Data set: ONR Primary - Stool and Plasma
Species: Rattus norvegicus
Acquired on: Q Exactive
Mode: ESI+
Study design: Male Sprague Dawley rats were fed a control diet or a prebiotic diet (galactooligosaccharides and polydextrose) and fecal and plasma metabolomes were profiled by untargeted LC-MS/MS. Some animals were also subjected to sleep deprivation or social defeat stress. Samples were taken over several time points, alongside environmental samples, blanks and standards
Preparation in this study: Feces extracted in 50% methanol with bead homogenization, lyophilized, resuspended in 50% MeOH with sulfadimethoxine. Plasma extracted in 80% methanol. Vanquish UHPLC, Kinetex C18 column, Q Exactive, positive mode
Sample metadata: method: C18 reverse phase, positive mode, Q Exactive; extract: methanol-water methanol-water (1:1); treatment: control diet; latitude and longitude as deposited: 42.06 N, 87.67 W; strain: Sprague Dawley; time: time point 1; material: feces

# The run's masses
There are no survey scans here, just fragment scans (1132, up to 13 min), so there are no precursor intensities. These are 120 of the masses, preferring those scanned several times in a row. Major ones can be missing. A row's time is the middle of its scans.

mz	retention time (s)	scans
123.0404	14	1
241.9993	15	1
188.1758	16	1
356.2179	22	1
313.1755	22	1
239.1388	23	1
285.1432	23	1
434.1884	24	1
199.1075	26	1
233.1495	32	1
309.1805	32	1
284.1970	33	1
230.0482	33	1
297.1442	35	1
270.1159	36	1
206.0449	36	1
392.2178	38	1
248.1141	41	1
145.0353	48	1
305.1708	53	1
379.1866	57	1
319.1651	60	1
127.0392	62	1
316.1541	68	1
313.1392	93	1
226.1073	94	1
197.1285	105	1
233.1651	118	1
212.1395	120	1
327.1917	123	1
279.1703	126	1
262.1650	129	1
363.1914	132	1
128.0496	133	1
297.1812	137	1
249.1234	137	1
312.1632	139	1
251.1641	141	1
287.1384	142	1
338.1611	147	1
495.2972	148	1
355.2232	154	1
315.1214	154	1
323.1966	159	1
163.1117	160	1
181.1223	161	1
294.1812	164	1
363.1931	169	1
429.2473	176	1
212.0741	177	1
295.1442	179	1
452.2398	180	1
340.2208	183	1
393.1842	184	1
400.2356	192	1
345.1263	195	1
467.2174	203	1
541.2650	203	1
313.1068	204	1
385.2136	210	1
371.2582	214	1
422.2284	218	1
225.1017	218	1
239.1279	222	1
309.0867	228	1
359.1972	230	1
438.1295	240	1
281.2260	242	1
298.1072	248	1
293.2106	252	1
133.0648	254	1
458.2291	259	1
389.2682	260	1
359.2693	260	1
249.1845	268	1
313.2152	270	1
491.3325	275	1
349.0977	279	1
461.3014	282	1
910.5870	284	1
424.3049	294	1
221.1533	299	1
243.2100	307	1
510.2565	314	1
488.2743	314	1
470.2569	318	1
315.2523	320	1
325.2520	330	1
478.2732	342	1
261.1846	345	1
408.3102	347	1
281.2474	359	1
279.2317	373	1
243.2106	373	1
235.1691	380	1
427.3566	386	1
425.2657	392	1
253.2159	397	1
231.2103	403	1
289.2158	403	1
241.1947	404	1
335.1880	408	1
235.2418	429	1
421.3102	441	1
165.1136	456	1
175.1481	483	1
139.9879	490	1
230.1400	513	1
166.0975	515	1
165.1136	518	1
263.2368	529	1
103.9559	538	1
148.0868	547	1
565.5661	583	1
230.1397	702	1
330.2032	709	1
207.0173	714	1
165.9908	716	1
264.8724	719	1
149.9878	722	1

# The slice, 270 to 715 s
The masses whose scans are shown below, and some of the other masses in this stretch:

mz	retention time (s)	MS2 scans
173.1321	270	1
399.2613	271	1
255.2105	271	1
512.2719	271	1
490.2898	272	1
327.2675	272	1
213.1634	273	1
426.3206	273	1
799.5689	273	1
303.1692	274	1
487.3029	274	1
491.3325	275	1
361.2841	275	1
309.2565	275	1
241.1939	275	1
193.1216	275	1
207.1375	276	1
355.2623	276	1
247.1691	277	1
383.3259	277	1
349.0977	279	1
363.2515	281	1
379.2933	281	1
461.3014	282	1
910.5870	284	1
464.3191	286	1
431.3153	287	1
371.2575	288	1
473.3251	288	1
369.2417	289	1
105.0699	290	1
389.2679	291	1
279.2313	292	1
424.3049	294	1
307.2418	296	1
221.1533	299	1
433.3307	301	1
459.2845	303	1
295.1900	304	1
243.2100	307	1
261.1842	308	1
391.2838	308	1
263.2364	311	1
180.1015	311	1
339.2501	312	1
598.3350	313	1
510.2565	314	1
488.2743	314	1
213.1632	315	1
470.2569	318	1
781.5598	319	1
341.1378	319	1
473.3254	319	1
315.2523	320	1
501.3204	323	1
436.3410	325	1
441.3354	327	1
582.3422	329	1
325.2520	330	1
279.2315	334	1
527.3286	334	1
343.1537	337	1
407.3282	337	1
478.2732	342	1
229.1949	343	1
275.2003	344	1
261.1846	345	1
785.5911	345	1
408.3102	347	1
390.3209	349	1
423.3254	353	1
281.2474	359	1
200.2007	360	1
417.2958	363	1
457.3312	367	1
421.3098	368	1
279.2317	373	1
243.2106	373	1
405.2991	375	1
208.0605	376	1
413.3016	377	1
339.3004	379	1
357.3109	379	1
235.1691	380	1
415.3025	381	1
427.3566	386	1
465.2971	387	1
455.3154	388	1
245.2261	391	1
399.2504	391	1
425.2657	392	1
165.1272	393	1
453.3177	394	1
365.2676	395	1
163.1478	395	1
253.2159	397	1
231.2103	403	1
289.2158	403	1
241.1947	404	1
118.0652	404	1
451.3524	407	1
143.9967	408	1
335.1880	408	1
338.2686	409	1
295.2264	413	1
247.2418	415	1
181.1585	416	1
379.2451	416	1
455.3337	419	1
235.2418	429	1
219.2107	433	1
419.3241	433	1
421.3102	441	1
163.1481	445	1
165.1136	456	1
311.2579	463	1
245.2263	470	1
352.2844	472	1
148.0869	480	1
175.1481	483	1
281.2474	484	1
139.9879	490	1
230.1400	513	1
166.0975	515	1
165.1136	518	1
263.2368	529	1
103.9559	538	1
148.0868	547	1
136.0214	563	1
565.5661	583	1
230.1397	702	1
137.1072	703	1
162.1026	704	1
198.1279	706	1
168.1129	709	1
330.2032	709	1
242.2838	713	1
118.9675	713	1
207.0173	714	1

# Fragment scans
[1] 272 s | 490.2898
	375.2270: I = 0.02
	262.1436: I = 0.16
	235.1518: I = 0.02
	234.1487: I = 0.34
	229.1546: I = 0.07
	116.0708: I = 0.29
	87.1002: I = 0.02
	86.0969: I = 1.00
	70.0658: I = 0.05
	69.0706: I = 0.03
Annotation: Peaks explained: 262.1436 C15H20NO3+, 234.1487 C14H20NO2+, 229.1546 C11H21N2O3+, 116.0708 C5H10NO2+, 86.0969 C5H12N+, 70.0658 C4H8N+. Best ion formula, uncertain: C26H40N3O6+. (p = 0.86)

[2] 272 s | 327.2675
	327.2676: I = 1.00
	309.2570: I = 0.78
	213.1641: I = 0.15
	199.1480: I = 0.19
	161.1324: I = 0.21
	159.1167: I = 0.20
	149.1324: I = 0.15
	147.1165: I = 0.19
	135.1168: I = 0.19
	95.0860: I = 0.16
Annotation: The ion is C23H35O+. (p = 1.00).
Chance of each structure for C23H34O [M+H]+:
  C=C1C=CCC23CCC4C(CCC5CC(O)CCC54C)C2CCC13: 7%
  C#CC(C)C1CCC2C3CC=C4CC(O)CCC4(C)C3CCC12C: 6%
  CC1CC(O)CC2CCC3=C4CCC5CCCCC5C4=CCC3C12: 3%
  something else: 84%

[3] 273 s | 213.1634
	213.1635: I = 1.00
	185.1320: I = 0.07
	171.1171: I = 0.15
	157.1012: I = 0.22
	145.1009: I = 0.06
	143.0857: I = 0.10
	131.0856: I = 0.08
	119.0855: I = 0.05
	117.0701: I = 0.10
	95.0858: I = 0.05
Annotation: Fragment formulas: 171.1171 C13H15+, 157.1012 C12H13+, 143.0857 C11H11+, 117.0701 C9H9+. The ion is best explained as C16H21+.

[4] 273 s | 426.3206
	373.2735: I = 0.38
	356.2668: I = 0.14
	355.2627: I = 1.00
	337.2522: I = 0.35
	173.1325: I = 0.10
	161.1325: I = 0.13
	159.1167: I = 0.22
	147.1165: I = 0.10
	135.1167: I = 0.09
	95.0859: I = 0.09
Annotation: Likely Muricholic acid, CC(CCC(=O)O)C1CCC2C3C(O)C(O)C4CC(O)CCC4(C)C3CCC12C (C24H40O5, [M+NH4]+). (p = 0.73).
Chance of each structure for C24H40O5 [M+NH4]+:
  Muricholic acid, CC(CCC(=O)O)C1CCC2C3C(O)C(O)C4CC(O)CCC4(C)C3CCC12C: 73%
  CC(CCC(=O)O)C1CCC2C3C(O)CC4CC(O)CCC4(C)C3C(O)CC12C: 5%
  something else: 22%

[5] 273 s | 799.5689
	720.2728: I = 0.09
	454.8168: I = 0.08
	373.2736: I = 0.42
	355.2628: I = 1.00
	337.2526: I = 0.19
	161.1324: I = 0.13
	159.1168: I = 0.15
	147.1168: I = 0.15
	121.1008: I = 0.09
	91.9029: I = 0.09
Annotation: Fragments with one fitting formula: 161.1324 C12H17+, 159.1168 C12H15+, 147.1168 C11H15+, 121.1008 C9H13+.

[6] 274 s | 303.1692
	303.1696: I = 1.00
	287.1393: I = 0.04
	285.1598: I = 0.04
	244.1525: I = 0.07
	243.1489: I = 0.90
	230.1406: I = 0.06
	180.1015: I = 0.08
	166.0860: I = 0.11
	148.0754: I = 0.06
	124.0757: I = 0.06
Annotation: [M+H]+ of C17H22N2O3; a weak lead is CCC1=C(C)C(=O)NC1=Cc1[nH]c(C)c(CCC(=O)O)c1C or something close to it. (p = 0.52).
Chance of each structure for C17H22N2O3 [M+H]+:
  CCC1=C(C)C(=O)NC1=Cc1[nH]c(C)c(CCC(=O)O)c1C: 29%
  CCC1=C(CC)C(=Cc2[nH]cc(CCC(=O)O)c2C)NC1=O: 5%
  CCC1=C(C)C(=O)NC1=Cc1cc(C)c(CCCC(=O)O)[nH]1: 4%
  something else: 62%

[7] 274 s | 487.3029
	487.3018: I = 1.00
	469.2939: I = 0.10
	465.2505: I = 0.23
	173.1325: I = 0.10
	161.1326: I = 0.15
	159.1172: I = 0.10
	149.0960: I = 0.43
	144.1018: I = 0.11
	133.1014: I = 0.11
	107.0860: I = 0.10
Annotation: Losses from the precursor: H2O to 469.2939. Fragments with one fitting formula: 173.1325 C13H17+, 161.1326 C12H17+, 159.1172 C12H15+, 133.1014 C10H13+, 107.0860 C8H11+.

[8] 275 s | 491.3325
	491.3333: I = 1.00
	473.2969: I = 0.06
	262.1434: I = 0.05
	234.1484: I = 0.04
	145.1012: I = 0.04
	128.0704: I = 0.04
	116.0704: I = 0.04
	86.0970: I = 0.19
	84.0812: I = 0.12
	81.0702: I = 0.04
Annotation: Fragments with one fitting formula: 145.1012 C11H13+, 116.0704 C5H10NO2+, 86.0970 C5H12N+, 84.0812 C5H10N+, 81.0702 C6H9+. Possible markers: 86.0970 (leucine or isoleucine immonium), 84.0812 (lysine or pipecolate immonium).

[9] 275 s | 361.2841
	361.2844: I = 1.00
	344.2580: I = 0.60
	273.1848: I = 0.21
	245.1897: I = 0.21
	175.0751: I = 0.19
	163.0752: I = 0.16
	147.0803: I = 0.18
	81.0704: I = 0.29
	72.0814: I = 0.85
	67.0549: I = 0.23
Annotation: Likely formula C22H36N2O2 ([M+H]+, ion C22H37N2O2+). (p = 0.74)

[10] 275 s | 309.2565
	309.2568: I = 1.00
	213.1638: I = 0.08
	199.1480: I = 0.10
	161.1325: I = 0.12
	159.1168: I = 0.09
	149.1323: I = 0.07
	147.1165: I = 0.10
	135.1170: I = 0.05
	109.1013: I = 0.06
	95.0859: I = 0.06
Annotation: Best ion formula, uncertain: C23H33+. Another ion of the same compound would help confirm this. (p = 0.87)

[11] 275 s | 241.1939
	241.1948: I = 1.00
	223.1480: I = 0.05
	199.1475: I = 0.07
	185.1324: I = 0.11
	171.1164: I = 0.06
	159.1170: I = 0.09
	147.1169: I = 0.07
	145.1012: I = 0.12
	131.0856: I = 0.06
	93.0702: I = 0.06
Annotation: Likely formula C18H28O2 ([M+H-2H2O]+, ion C18H25+). (p = 0.81).
Chance of each structure:
  19 norandrosterone, CC12CCC3C4CCC(O)CC4CCC3C1CCC2=O as [M+H-2H2O]+: 21%
  CC1=C2CCC3C4=C(CCC3C2CC1)CC(O)CC4 as [M+H-H2O]+: 8%
  CC12CCC3C4=C(CCCC4)CCC3C1CCC2=O as [M+H-H2O]+: 3%
  something else: 68%

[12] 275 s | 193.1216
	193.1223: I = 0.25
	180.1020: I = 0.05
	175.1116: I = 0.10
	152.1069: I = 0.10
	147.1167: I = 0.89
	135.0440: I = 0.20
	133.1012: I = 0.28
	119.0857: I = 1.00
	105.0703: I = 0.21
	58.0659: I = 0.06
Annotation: Likely formula C12H16O2 ([M+H]+, ion C12H17O2+). (p = 0.90)

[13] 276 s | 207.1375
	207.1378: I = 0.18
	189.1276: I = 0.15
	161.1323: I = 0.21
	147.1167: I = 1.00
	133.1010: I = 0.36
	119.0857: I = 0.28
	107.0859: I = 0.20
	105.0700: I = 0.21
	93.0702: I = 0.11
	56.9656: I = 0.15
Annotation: The ion is C13H19O2+. (p = 1.00)

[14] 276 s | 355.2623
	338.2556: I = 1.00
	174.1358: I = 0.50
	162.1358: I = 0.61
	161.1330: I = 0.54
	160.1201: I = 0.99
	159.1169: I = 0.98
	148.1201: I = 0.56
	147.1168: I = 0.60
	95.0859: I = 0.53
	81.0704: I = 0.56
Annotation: Best ion formula, uncertain: C24H35O2+. Possibly formed in the source. Some main peaks are unassigned, so the spectrum may be mixed.

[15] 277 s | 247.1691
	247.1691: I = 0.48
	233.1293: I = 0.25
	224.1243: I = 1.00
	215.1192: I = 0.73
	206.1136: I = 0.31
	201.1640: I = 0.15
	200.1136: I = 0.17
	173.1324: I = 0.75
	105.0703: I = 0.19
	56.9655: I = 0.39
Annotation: Assigned product ions: 173.1324 C13H17+, 105.0703 C8H9+. The ion is C16H23O2+. Some main peaks are unassigned, so the spectrum may be mixed.

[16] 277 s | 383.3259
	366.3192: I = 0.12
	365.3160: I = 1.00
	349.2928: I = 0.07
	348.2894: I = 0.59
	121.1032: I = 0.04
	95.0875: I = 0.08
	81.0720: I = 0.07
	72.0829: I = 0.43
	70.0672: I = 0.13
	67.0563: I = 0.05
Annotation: Best ion formula, uncertain: C22H43N2O3+. Another ion of the same compound would help confirm this. (p = 0.58)

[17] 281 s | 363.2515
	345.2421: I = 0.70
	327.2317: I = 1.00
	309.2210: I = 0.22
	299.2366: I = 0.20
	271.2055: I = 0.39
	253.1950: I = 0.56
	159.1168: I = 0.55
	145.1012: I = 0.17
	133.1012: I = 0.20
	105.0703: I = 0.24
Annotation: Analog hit: Digitoxigenin | CC12CCC(O)CC1CCC1C2CCC2(C)C(C3=CC(=O)OC3)CCC12O | [M+H]+ | delta -12.0000 | -C. Ion C22H35O4+, neutral C22H34O4. Treat the relationship as a lead only.

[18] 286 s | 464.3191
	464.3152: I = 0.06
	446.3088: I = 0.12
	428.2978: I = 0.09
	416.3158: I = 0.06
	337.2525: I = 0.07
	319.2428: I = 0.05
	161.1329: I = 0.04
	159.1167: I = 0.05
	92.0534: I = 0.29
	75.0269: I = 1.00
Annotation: Assigned product ions: 446.3088 C27H44NO2S+, 428.2978 C27H42NOS+, 92.0534 C3H10NS+, 75.0269 C3H7S+. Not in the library, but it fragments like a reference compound (CSCCNC1CCC2(C)C(C1)CC(O)C1C2CC(O)C2(C)C(C(C)CCC(=O)O)CCC12) offset by -18.0106 = -H2O. That gives C27H46NO3S+. Likely change: water lost: an anhydro form, or an in-source dehydration ion of the same compound. The link is tentative.

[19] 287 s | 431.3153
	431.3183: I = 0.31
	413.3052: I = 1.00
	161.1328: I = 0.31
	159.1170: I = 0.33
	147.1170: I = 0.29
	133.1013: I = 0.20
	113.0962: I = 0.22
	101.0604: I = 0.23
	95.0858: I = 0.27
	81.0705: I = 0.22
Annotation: Fragments: 413.3052 C27H41O3+, 161.1328 C12H17+, 159.1170 C12H15+, 147.1170 C11H15+, 101.0604 C5H9O2+, 95.0858 C7H11+. The ion is C27H43O4+. (p = 1.00) Class: Steroids and steroid derivatives.

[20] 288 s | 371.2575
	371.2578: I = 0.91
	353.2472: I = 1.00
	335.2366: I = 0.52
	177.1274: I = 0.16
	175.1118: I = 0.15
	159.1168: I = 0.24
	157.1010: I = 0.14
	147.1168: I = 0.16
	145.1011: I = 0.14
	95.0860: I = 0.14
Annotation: Fragments: 353.2472 C24H33O2+, 335.2366 C24H31O+. The ion is C24H35O3+. (p = 1.00)

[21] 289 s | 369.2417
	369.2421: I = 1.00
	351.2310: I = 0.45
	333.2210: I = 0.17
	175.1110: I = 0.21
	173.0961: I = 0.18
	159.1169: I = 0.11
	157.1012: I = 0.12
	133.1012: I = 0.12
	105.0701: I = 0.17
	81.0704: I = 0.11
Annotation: The ion is C24H33O3+. (p = 1.00)

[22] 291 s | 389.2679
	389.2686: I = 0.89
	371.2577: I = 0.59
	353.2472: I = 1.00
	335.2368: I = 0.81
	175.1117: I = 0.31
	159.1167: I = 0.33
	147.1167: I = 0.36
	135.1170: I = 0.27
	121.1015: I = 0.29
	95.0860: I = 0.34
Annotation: The ion is C24H37O4+. (p = 1.00) Class: Steroids and steroid derivatives.

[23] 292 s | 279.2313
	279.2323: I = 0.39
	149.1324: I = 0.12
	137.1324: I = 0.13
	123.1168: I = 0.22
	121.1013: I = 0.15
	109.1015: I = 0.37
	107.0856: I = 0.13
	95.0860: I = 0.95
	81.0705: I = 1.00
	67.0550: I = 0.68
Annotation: The ion is C18H31O2+. (p = 1.00)

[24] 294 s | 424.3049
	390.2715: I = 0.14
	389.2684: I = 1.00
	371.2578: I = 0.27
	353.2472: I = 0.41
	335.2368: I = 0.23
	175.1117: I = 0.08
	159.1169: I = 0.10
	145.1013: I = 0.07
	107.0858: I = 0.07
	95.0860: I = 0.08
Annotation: [M+NH4]+ of C24H38O5; probably CC(CCC(=O)O)C1CCC2C3C(=O)C(O)C4CC(O)CCC4(C)C3CCC12C or a near isomer. (p = 0.74).
Chance of each structure for C24H38O5 [M+NH4]+:
  CC(CCC(=O)O)C1CCC2C3C(=O)C(O)C4CC(O)CCC4(C)C3CCC12C: 14%
  something else: 86%

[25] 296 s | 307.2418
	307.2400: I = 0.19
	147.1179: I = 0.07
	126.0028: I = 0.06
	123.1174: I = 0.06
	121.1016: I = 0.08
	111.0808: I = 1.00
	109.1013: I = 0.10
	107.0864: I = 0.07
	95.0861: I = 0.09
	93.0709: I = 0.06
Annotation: Best ion formula, uncertain: C23H31+. Possibly formed in the source. Some main peaks are unassigned, so the spectrum may be mixed.

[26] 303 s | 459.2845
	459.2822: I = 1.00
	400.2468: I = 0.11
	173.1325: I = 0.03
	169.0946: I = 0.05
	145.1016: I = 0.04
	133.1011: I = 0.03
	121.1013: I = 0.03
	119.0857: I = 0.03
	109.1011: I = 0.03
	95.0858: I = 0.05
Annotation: Fragments with one fitting formula: 145.1016 C11H13+, 133.1011 C10H13+, 121.1013 C9H13+, 109.1011 C8H13+, 95.0858 C7H11+.

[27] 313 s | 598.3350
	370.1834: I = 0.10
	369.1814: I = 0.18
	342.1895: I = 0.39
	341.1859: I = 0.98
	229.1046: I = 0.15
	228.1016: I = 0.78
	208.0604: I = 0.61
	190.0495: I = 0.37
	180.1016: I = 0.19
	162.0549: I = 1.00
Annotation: Not annotated.

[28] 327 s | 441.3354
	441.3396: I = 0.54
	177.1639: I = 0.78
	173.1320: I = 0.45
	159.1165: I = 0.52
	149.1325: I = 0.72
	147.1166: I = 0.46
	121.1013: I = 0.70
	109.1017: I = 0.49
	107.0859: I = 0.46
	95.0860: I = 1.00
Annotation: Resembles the [M+H-H2O]+ spectrum of Asiatic Acid (CC1CCC2(C(=O)O)CCC3(C)C(=CCC4C5(C)CC(O)C(O)C(C)(CO)C5CCC43C)C2C1C, m/z 471.3469); the precursor differs by -CH2O. That gives C29H45O3+. The scaffold is a hypothesis.

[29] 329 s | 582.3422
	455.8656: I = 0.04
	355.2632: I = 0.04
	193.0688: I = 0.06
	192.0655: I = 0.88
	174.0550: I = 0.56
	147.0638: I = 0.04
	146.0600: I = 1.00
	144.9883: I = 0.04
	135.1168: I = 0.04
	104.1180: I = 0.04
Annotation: Fragments: 192.0655 C10H10NO3+, 174.0550 C10H8NO2+, 146.0600 C9H8NO+. Likely formula C34H47NO7 ([M+H]+, ion C34H48NO7+). (p = 0.94). Class: Steroids and steroid derivatives.
Chance of each structure for C34H47NO7 [M+H]+:
  CC(CCC(=O)O)C1CCC2C3C(O)CC4CC(OC(=O)CC5C(=O)Nc6ccccc65)CCC4(C)C3CC(O)C12C (in silico): 17%
  something else: 83%

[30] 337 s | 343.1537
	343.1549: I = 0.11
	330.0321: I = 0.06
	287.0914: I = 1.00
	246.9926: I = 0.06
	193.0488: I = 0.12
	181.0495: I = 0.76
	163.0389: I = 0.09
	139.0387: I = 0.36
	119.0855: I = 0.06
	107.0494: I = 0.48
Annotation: Fragment formulas: 287.0914 C16H15O5+, 181.0495 C9H9O4+. The ion is C20H23O5+. (p = 1.00)

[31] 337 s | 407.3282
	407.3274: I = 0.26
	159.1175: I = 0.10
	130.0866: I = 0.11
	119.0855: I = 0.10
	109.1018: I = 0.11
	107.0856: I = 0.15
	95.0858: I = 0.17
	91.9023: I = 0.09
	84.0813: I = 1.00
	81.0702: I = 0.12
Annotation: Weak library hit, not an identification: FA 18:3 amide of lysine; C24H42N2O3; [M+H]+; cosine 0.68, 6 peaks. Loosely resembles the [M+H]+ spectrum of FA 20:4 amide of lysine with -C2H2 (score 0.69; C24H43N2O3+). Fragments with one fitting formula: 130.0866 C6H12NO2+, 107.0856 C8H11+, 95.0858 C7H11+, 84.0813 C5H10N+, 81.0702 C6H9+. Possible markers: 84.0813 (lysine or pipecolate immonium).

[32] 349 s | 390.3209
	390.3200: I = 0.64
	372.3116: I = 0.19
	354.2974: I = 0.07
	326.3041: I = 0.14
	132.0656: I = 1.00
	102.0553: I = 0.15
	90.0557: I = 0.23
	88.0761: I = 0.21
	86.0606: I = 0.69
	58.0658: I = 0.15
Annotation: Likely formula C21H43NO5 ([M+H]+, ion C21H44NO5+). (p = 0.95).
Chance of each structure for C21H43NO5 [M+H]+:
  CCCCCCCCCCCCCCC(O)C(O)C(CO)NC(C)C(=O)O (in silico): 18%
  something else: 82%

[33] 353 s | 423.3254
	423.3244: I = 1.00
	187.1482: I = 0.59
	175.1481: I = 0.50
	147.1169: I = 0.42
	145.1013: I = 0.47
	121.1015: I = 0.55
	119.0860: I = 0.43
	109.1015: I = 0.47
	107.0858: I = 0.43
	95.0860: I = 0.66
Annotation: The ion is C29H43O2+. (p = 1.00)

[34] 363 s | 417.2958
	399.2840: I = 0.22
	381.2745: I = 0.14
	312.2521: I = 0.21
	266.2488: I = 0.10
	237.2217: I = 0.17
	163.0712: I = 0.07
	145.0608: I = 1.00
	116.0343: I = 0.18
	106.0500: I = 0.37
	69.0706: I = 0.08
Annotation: Likely formula C21H40N2O6 ([M+H]+, ion C21H41N2O6+). (p = 0.97). Class: Carboxylic acids and derivatives.
Chance of each structure for C21H40N2O6 [M+H]+:
  CCCCCCCCCCCCCC(O)CC(=O)NCC(=O)NC(CO)C(=O)O (in silico): 15%
  CC(C)CCCCCCCCCCC(O)CC(=O)NCC(=O)NC(CO)C(=O)O (in silico): 6%
  something else: 79%

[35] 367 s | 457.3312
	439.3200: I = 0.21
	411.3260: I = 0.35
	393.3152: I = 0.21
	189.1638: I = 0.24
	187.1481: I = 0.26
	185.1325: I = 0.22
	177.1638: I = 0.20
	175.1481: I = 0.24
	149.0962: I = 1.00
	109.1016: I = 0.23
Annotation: Level 3: related to the [M+H]+ ion of Betulonic acid, C=C(C)C1CCC2(C(=O)O)CCC3(C)C(CCC4C5(C)CCC(=O)C(C)(C)C5CCC43C)C12, with +O -CH2 (+1.9793 Da). Ion C29H45O4+, neutral C29H44O4. The formula is firmer than the structure.

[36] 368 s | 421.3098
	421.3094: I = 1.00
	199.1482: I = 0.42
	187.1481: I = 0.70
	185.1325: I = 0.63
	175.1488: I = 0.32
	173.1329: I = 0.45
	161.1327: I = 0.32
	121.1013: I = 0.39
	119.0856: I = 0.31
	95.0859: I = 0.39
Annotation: Elutes with scan 35, and together they fit one molecule, C29H44O4, as [M+H]+ there and [M+H-2H2O]+ here. The ion is then C29H41O2+.

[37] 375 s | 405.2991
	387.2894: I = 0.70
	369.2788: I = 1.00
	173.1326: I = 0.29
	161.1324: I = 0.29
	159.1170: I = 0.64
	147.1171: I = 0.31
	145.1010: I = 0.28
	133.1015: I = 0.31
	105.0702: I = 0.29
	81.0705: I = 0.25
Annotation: C25H40O4, [M+H]+: COC(=O)CCC(C)C1CCC2C3CC(=O)C4CC(O)CCC4(C)C3CCC12C or an isomer (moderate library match).

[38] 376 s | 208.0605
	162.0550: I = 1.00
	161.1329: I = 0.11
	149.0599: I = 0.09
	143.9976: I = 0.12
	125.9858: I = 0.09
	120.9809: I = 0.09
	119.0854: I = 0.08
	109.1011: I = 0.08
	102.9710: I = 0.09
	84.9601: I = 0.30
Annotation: Likely formula C10H9NO4 ([M+H]+, ion C10H10NO4+). (p = 0.83)

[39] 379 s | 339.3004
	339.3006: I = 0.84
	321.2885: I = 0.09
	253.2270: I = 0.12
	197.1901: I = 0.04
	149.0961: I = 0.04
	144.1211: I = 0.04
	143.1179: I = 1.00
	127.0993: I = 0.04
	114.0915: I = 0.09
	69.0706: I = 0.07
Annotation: Best ion formula, uncertain: C20H39N2O2+. (p = 0.51)

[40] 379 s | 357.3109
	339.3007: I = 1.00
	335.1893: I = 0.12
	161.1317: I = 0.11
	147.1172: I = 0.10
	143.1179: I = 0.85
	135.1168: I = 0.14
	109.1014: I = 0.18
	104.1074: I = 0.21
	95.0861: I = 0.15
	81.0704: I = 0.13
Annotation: Assigned ions: 339.3007 C20H39N2O2+, 143.1179 C7H15N2O+, 109.1014 C8H13+, 104.1074 C5H14NO+. Likely formula C20H40N2O3 ([M+H]+, ion C20H41N2O3+). (p = 0.79)

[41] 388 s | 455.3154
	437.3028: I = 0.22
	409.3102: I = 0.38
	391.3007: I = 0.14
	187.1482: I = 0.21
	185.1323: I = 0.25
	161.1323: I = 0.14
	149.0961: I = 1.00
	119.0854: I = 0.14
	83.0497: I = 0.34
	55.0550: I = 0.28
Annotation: Fragment formulas: 409.3102 C28H41O2+, 149.0961 C10H13O+, 83.0497 C5H7O+. The ion is C29H43O4+. (p = 0.97)

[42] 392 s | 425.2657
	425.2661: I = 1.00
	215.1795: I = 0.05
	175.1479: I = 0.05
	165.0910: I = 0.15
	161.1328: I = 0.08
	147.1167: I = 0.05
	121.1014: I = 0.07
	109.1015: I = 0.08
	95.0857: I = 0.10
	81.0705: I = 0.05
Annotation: The ion is C25H38NaO4+. Another ion of the same compound would help confirm this. (p = 0.94)

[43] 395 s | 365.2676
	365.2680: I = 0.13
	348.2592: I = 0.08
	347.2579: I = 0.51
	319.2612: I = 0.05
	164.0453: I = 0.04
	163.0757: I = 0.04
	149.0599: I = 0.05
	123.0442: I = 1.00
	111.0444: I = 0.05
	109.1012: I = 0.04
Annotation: The ion is C22H37O4+. (p = 0.99)

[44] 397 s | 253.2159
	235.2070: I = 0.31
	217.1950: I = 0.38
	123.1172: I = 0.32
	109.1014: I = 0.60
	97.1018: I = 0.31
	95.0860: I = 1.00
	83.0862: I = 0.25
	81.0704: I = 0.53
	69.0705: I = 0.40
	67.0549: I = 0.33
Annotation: The ion is C16H29O2+. (p = 1.00)

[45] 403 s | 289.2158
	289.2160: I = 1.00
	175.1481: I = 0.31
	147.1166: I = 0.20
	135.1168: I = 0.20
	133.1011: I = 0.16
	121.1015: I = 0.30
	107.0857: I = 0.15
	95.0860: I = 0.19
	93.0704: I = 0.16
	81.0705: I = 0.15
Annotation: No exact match. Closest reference: FA 20:4;O ([M+H-H2O]+ 303.2319), shifted by -14.0157 (-CH2). That gives C19H29O2+. The formula is firmer than the structure.

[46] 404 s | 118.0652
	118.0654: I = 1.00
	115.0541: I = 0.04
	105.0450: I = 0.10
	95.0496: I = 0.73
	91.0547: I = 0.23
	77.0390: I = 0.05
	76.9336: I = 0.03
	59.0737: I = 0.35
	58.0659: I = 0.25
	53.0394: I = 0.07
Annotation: The ion is C8H8N+.

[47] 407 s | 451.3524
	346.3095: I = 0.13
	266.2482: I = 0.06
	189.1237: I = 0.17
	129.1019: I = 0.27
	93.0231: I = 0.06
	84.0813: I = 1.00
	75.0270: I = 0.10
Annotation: Likely formula C26H46N2O4 ([M+H]+, ion C26H47N2O4+). (p = 0.78)

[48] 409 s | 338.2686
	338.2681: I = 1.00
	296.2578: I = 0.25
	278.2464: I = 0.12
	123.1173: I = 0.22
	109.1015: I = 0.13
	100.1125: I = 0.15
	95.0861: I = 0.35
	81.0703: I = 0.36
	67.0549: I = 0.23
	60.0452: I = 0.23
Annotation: Peaks explained: 296.2578 C18H34NO2+, 95.0861 C7H11+, 81.0703 C6H9+, 60.0452 C2H6NO+. The ion is C20H36NO3+. (p = 0.99)

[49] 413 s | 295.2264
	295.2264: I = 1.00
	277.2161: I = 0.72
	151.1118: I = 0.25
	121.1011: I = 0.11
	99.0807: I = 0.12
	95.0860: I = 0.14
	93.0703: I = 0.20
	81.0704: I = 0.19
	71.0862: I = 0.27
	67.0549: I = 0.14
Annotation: Likely formula C18H30O3 ([M+H]+, ion C18H31O3+). (p = 0.97)

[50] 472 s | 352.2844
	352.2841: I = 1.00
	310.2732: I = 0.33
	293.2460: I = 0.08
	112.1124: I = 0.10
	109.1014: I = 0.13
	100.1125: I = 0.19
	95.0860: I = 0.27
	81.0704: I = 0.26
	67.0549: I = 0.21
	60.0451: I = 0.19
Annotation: Peaks explained: 95.0860 C7H11+, 81.0704 C6H9+, 67.0549 C5H7+. The ion is C21H38NO3+. (p = 0.99)

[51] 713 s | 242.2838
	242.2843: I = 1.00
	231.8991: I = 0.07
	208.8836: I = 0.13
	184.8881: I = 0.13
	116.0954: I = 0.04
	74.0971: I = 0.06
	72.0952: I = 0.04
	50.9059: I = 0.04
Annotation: Reads as inorganic or metal-containing ion. (p = 0.80)

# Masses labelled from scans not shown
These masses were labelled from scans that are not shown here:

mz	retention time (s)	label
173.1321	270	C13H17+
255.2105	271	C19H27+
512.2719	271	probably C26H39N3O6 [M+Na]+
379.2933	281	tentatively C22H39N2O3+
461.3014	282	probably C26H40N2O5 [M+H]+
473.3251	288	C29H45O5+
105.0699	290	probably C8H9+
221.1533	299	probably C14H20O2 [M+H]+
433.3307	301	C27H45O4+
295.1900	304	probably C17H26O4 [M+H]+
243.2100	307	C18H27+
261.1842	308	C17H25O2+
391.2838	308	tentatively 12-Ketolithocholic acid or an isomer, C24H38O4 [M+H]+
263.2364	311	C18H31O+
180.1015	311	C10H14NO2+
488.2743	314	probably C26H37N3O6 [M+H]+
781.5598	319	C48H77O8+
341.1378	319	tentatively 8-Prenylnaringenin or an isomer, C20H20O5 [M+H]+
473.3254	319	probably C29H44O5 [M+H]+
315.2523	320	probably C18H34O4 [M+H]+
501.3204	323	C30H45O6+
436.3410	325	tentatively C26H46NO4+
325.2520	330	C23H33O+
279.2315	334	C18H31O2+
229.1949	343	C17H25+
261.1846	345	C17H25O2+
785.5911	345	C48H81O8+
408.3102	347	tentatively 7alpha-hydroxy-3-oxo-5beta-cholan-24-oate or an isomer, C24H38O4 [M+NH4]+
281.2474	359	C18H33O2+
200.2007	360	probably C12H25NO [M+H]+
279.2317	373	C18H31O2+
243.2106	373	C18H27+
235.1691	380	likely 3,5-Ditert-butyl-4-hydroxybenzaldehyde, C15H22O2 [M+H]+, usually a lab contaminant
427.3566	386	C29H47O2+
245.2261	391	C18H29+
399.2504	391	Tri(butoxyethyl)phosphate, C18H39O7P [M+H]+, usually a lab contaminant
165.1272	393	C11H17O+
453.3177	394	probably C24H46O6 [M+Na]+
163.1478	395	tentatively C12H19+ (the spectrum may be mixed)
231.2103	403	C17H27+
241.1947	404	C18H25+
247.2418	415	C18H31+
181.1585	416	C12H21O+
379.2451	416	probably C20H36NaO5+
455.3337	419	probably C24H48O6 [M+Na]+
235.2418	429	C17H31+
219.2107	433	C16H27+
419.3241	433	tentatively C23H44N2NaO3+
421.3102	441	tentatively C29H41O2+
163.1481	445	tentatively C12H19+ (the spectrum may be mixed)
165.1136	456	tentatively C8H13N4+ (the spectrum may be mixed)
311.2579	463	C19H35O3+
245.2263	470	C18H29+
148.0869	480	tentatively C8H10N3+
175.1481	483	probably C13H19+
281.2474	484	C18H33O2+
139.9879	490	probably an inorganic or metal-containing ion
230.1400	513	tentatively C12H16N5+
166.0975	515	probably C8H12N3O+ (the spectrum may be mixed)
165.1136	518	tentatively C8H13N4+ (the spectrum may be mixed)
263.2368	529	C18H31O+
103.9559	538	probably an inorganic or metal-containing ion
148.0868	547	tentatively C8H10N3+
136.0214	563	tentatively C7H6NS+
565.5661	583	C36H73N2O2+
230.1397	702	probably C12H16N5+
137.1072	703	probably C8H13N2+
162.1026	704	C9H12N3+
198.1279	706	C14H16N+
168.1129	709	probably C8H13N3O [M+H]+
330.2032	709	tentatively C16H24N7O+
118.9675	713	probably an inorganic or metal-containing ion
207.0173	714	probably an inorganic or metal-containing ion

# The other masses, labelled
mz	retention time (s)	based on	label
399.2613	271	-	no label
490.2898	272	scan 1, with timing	probably [M+H]+ of the molecule that gives 512.2719 (C26H39N3O6)
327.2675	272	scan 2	C23H35O+
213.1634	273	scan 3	C16H21+
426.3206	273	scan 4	likely Muricholic acid, C24H40O5 [M+NH4]+
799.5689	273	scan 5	no label
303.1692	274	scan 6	tentatively CCC1=C(C)C(=O)NC1=Cc1[nH]c(C)c(CCC(=O)O)c1C or an isomer, C17H22N2O3 [M+H]+
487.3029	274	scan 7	no label
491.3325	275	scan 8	no label
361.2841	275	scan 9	probably C22H36N2O2 [M+H]+
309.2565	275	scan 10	tentatively C23H33+
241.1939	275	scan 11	probably C18H28O2 [M+H-2H2O]+
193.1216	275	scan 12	probably C12H16O2 [M+H]+
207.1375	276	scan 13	C13H19O2+
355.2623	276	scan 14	tentatively C24H35O2+ (the spectrum may be mixed)
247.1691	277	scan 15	probably C16H23O2+ (the spectrum may be mixed)
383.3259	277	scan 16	tentatively C22H43N2O3+
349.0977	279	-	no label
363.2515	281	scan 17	probably C22H34O4 [M+H]+
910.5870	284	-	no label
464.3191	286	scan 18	C27H46NO3S+
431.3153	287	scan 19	C27H43O4+
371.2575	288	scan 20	C24H35O3+
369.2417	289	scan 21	C24H33O3+
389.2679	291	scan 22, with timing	probably [M+H-H2O]+ of the molecule that gives 424.3049 (C24H38O5)
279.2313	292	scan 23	C18H31O2+
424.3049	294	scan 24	likely CC(CCC(=O)O)C1CCC2C3C(=O)C(O)C4CC(O)CCC4(C)C3CCC12C or an isomer, C24H38O5 [M+NH4]+
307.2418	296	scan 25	tentatively C23H31+ (the spectrum may be mixed)
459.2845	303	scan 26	no label
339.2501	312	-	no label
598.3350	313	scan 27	no label
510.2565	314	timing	probably [M+Na]+ of the molecule that gives 488.2743 (C26H37N3O6)
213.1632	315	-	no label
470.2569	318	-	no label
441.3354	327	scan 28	C29H45O3+
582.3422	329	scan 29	probably C34H47NO7 [M+H]+
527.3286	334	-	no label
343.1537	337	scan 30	C20H23O5+
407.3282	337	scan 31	no label
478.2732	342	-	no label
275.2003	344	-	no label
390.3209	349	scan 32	probably C21H43NO5 [M+H]+
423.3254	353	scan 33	C29H43O2+
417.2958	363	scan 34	probably C21H40N2O6 [M+H]+
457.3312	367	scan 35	probably C29H44O4 [M+H]+
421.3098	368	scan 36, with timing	probably [M+H-2H2O]+ of the molecule that gives 457.3312 (C29H44O4)
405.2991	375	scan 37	tentatively COC(=O)CCC(C)C1CCC2C3CC(=O)C4CC(O)CCC4(C)C3CCC12C or an isomer, C25H40O4 [M+H]+
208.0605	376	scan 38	probably C10H9NO4 [M+H]+
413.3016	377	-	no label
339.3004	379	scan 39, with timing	probably [M+H-H2O]+ of the molecule that gives 357.3109 (C20H40N2O3)
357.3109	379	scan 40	probably C20H40N2O3 [M+H]+
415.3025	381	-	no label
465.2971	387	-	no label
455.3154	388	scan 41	C29H43O4+
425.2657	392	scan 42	probably C25H38NaO4+
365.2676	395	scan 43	C22H37O4+
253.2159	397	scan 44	C16H29O2+
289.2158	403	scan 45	C19H29O2+
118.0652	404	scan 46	probably C8H8N+
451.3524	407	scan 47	probably C26H46N2O4 [M+H]+
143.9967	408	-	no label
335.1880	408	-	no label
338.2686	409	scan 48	C20H36NO3+
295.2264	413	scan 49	probably C18H30O3 [M+H]+
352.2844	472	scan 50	C21H38NO3+
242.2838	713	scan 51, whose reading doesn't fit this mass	no label

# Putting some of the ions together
- At 271 s, 2 masses probably come from one molecule, C26H39N3O6: 512.2719 [M+Na]+ and 490.2898 [M+H]+.
- At 294 s, 2 masses probably come from one molecule, likely CC(CCC(=O)O)C1CCC2C3C(=O)C(O)C4CC(O)CCC4(C)C3CCC12C or an isomer (C24H38O5): 424.3049 [M+NH4]+ and 389.2679 [M+H-H2O]+.
- At 314 s, 2 masses probably come from one molecule, C26H37N3O6: 488.2743 [M+H]+ and 510.2565 [M+Na]+.
- At 367 s, 2 masses probably come from one molecule, C29H44O4: 457.3312 [M+H]+ and 421.3098 [M+H-2H2O]+.
- At 379 s, 2 masses probably come from one molecule, C20H40N2O3: 357.3109 [M+H]+ and 339.3004 [M+H-H2O]+.